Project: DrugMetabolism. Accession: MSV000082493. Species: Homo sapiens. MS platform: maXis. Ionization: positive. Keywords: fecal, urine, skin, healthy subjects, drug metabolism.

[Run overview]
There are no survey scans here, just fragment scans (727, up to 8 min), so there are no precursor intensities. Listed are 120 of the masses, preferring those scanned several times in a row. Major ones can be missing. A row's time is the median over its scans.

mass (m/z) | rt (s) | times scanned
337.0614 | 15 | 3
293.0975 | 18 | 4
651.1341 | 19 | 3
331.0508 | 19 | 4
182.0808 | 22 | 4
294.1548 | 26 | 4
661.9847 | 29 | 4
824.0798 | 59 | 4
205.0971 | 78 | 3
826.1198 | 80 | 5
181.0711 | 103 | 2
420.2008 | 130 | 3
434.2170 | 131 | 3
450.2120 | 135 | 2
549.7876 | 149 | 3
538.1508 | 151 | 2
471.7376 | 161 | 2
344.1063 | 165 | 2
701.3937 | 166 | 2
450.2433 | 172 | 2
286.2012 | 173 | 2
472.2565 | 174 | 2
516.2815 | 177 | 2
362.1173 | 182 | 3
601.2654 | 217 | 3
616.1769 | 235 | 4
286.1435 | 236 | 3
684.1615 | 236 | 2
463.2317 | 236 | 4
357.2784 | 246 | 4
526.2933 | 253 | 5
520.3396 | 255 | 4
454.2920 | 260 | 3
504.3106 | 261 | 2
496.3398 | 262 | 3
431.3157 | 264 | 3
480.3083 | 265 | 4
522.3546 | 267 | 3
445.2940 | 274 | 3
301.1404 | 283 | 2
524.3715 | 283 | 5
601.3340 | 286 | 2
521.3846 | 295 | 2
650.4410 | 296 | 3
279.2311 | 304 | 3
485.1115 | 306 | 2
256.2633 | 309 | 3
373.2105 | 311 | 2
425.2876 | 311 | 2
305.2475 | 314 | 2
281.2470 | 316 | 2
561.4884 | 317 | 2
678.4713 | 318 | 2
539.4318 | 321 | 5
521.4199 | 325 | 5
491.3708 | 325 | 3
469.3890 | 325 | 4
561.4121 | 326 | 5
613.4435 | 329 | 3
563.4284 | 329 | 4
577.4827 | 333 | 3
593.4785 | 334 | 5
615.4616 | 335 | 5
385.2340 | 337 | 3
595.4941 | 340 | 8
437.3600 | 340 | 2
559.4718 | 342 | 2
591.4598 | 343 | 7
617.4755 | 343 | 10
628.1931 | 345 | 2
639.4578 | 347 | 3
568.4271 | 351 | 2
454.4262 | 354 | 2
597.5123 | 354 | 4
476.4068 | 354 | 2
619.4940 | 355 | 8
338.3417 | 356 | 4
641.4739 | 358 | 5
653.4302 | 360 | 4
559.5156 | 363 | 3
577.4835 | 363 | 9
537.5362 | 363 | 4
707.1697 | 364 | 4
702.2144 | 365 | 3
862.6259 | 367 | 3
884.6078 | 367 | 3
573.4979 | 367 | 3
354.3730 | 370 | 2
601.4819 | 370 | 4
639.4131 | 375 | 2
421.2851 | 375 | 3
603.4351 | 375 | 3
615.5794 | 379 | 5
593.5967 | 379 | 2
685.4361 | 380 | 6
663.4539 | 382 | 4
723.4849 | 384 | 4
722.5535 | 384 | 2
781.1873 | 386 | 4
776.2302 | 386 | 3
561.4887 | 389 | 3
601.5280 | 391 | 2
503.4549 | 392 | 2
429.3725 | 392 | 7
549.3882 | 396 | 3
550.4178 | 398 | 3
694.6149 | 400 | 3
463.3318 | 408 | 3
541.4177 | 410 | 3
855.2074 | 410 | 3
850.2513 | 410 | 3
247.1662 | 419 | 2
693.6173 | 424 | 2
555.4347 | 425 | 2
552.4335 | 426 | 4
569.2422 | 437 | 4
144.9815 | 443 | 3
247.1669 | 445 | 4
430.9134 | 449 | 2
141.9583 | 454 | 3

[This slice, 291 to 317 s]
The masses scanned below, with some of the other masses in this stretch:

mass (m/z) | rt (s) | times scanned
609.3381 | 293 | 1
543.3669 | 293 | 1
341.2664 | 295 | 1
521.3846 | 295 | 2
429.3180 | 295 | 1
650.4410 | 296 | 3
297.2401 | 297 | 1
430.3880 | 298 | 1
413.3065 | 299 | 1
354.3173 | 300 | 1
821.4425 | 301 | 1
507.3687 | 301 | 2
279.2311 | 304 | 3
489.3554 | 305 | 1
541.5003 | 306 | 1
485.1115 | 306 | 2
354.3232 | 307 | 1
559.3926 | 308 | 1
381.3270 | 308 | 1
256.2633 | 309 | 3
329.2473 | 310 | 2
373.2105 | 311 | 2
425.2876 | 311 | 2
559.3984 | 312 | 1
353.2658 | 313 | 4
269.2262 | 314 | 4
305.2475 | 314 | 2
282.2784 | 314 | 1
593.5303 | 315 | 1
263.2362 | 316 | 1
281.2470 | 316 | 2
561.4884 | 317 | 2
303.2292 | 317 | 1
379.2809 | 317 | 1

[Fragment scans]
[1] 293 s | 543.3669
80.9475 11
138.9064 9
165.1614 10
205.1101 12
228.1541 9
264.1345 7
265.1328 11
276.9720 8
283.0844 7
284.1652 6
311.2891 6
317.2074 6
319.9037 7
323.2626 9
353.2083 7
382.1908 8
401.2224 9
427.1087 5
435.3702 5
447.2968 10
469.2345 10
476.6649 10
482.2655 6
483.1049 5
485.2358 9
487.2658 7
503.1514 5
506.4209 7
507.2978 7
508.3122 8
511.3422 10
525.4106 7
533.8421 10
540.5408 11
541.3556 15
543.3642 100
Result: Tentative composition C31H52NaO6+. Another ion of the same compound would help confirm this.

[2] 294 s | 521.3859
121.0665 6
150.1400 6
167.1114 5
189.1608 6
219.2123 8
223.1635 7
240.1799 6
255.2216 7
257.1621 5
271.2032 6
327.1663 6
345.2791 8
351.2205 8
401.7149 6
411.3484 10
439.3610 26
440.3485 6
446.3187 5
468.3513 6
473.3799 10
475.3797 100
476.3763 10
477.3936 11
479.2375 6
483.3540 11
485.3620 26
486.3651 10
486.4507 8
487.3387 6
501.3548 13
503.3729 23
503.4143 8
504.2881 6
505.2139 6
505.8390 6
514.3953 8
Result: Ion formula C31H53O6+; adduct and structure open. A better scan would help confirm this. (p = 0.93).
Peak assignments: m/z 345.2791 C23H37O2+ (C8H16O4 lost); m/z 411.3484 C25H47O4+ (C6H6O2 lost); m/z 475.3797 C30H51O4+ (CH2O2 lost); m/z 477.3936 C30H53O4+ (CO2 lost); m/z 485.3620 C31H49O4+ (2 H2O lost); m/z 503.3729 C31H51O5+ (H2O lost)

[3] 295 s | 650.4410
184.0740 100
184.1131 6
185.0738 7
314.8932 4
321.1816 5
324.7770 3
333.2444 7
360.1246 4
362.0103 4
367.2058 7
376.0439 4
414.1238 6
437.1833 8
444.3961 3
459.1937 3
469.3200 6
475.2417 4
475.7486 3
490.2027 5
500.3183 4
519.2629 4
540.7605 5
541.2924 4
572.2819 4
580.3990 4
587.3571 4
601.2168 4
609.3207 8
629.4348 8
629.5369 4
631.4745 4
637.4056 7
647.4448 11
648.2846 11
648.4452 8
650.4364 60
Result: A weak lead: PC 25:1;O, C33H64NO9P, [M+H]+. A better scan would help confirm this. (p = 0.69).
Peak assignments: m/z 184.0740 C5H15NO4P+; m/z 321.1816 C15H30O5P+; m/z 650.4364 C33H65NO9P+ (precursor)

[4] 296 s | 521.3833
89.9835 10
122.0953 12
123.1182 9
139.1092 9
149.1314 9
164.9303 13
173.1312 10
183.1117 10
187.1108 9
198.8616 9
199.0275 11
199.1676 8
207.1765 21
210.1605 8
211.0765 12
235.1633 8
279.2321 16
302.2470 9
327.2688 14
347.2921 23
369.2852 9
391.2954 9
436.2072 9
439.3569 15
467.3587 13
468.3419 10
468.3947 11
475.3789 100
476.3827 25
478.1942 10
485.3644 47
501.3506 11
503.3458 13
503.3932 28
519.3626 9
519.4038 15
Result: Ion formula C31H53O6+; adduct and structure open.

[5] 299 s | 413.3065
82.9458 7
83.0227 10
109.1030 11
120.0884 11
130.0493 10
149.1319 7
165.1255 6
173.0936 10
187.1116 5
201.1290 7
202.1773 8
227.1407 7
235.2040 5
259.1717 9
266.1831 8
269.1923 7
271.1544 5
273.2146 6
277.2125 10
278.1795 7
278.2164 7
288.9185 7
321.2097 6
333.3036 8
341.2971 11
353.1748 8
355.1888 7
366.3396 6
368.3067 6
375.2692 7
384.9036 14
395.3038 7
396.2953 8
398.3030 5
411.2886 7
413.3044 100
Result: Tentative composition C27H41O3+. A better scan would help confirm this.

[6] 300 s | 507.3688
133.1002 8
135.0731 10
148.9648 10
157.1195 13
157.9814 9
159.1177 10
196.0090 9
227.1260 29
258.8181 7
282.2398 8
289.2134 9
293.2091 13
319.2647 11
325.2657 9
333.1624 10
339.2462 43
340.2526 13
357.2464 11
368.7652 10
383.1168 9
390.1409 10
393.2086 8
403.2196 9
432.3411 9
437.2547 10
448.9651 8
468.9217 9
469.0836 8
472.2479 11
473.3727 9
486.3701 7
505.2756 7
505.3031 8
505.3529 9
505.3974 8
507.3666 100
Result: Tentative composition C30H51O6+. A better scan would help confirm this.

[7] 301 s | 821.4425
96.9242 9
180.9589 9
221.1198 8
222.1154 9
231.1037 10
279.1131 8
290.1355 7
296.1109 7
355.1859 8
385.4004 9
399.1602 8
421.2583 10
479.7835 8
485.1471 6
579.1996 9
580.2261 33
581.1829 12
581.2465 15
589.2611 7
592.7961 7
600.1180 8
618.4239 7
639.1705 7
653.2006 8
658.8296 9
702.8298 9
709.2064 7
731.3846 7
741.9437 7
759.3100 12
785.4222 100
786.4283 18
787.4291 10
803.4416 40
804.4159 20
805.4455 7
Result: Losses from the precursor: NH3 to 804.4159, 2 H2O to 785.4222.

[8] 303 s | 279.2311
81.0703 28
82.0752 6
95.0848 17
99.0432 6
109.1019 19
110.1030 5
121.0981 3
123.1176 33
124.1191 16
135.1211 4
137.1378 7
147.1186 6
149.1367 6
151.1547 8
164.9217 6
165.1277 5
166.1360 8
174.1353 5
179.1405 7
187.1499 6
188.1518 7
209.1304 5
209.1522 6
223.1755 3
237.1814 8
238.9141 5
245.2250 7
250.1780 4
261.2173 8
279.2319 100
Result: Ion formula C18H31O2+; adduct and structure open.

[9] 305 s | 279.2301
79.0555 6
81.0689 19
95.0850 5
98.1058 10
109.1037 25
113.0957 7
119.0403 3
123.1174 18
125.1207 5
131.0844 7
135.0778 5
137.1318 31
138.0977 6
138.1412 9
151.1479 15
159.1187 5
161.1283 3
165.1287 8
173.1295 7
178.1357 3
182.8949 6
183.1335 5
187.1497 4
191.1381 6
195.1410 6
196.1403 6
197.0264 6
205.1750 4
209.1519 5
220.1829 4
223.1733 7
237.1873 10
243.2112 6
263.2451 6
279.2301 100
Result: Ion formula C18H31O2+; adduct and structure open. A better scan would help confirm this.

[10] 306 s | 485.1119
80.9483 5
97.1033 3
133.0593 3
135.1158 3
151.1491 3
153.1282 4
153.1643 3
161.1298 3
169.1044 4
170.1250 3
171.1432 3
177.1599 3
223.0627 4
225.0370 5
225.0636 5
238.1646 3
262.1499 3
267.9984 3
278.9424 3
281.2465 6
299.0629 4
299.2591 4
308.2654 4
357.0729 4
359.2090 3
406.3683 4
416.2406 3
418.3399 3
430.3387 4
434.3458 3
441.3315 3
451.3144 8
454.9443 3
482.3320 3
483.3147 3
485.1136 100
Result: Tentative composition C23H21F3N2NaO3S+. Another ion of the same compound would help confirm this.

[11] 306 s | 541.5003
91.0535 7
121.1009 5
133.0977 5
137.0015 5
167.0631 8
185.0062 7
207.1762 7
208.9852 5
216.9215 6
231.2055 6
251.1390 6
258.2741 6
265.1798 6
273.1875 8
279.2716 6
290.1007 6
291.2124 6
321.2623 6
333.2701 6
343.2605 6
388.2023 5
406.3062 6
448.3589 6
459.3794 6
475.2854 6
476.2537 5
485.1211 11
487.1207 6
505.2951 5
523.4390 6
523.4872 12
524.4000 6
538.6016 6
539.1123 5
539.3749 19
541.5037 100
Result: Small ions: 121.1009 C9H13+, 91.0535 C7H7+. Possible markers: 91.0535 (benzyl or tropylium).

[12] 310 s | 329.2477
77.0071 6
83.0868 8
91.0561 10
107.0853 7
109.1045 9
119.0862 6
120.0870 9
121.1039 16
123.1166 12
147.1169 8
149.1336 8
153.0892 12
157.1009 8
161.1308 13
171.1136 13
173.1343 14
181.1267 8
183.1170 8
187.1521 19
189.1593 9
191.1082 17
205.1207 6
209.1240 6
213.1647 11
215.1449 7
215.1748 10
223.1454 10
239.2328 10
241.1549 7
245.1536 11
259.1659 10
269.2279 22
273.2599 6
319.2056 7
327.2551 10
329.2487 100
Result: Tentative composition C22H33O2+.

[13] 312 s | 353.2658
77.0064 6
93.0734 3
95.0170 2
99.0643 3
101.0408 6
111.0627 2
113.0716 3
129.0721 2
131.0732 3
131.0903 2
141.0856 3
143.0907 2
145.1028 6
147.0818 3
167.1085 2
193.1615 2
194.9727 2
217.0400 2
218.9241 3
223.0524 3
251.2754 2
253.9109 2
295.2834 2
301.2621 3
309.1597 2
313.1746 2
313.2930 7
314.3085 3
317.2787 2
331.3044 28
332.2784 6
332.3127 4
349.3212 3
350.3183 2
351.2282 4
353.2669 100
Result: Ion formula C19H38NaO4+; adduct and structure open. Another ion of the same compound would help confirm this.

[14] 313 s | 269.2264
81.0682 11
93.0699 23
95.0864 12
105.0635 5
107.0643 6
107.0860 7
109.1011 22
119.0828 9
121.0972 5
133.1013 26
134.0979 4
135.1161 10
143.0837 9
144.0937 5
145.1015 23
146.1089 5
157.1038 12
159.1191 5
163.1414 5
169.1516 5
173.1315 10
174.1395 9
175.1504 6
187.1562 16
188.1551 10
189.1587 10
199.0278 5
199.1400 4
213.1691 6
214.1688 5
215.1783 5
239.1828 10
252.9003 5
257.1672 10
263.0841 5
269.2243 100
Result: Candidate ion formulas, none certain: C20H29+, score 0.69. Assuming C20H29+: fragment formulas: 215.1783 C16H23+, 173.1315 C13H17+, 145.1015 C11H13+, 135.1161 C10H15+, 133.1013 C10H13+, 109.1011 C8H13+, 107.0860 C8H11+, 95.0864 C7H11+, 93.0699 C7H9+.

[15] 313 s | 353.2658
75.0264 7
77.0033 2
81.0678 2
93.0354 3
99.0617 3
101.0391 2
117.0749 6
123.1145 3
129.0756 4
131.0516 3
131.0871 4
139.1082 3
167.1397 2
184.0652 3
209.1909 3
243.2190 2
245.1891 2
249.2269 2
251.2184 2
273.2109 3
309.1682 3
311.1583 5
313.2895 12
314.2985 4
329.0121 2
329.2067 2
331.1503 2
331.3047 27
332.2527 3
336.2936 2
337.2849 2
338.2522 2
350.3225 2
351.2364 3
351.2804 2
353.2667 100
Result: Ion formula C19H38NaO4+; adduct and structure open. Another ion of the same compound would help confirm this.

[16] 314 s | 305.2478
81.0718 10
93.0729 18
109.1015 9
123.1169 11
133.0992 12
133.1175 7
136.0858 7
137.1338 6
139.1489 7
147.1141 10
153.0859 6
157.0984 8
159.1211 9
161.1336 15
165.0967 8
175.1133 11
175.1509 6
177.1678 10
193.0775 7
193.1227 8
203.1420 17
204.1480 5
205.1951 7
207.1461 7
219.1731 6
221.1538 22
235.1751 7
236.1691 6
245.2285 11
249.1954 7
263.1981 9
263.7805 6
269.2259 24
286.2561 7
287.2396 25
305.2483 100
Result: Ion formula C20H33O2+; adduct and structure open.

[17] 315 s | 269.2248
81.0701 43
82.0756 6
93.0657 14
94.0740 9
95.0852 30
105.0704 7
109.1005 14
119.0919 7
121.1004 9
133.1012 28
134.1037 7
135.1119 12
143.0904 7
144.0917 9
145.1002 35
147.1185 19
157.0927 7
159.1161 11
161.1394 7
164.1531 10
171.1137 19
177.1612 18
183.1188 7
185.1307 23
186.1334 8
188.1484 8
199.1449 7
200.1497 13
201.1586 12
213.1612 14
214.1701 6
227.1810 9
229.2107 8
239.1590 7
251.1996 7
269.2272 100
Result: Tentative composition C20H29+. A better scan would help confirm this.

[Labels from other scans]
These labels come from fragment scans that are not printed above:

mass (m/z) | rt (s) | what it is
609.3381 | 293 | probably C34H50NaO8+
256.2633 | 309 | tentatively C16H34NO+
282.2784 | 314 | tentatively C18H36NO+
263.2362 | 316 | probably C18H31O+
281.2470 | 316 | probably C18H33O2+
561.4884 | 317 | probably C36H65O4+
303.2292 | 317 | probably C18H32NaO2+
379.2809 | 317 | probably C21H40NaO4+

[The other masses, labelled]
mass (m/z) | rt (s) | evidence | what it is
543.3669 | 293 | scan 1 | tentatively C31H52NaO6+
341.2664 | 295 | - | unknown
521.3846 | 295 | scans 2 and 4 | probably C31H53O6+
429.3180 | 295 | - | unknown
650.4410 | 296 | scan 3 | tentatively PC 25:1;O, C33H64NO9P [M+H]+
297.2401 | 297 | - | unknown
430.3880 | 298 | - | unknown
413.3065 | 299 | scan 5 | tentatively C27H41O3+
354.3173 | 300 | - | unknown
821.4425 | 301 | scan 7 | unknown
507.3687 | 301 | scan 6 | tentatively C30H51O6+
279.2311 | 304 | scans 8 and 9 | probably C18H31O2+
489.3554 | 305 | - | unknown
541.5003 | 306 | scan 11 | unknown
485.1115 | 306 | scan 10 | tentatively C23H21F3N2NaO3S+
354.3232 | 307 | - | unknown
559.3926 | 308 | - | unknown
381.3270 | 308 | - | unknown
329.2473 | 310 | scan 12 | tentatively C22H33O2+
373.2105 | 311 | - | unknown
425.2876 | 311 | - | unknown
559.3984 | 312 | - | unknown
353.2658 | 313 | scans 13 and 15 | probably C19H38NaO4+
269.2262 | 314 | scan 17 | tentatively C20H29+
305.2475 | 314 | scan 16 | probably C20H33O2+
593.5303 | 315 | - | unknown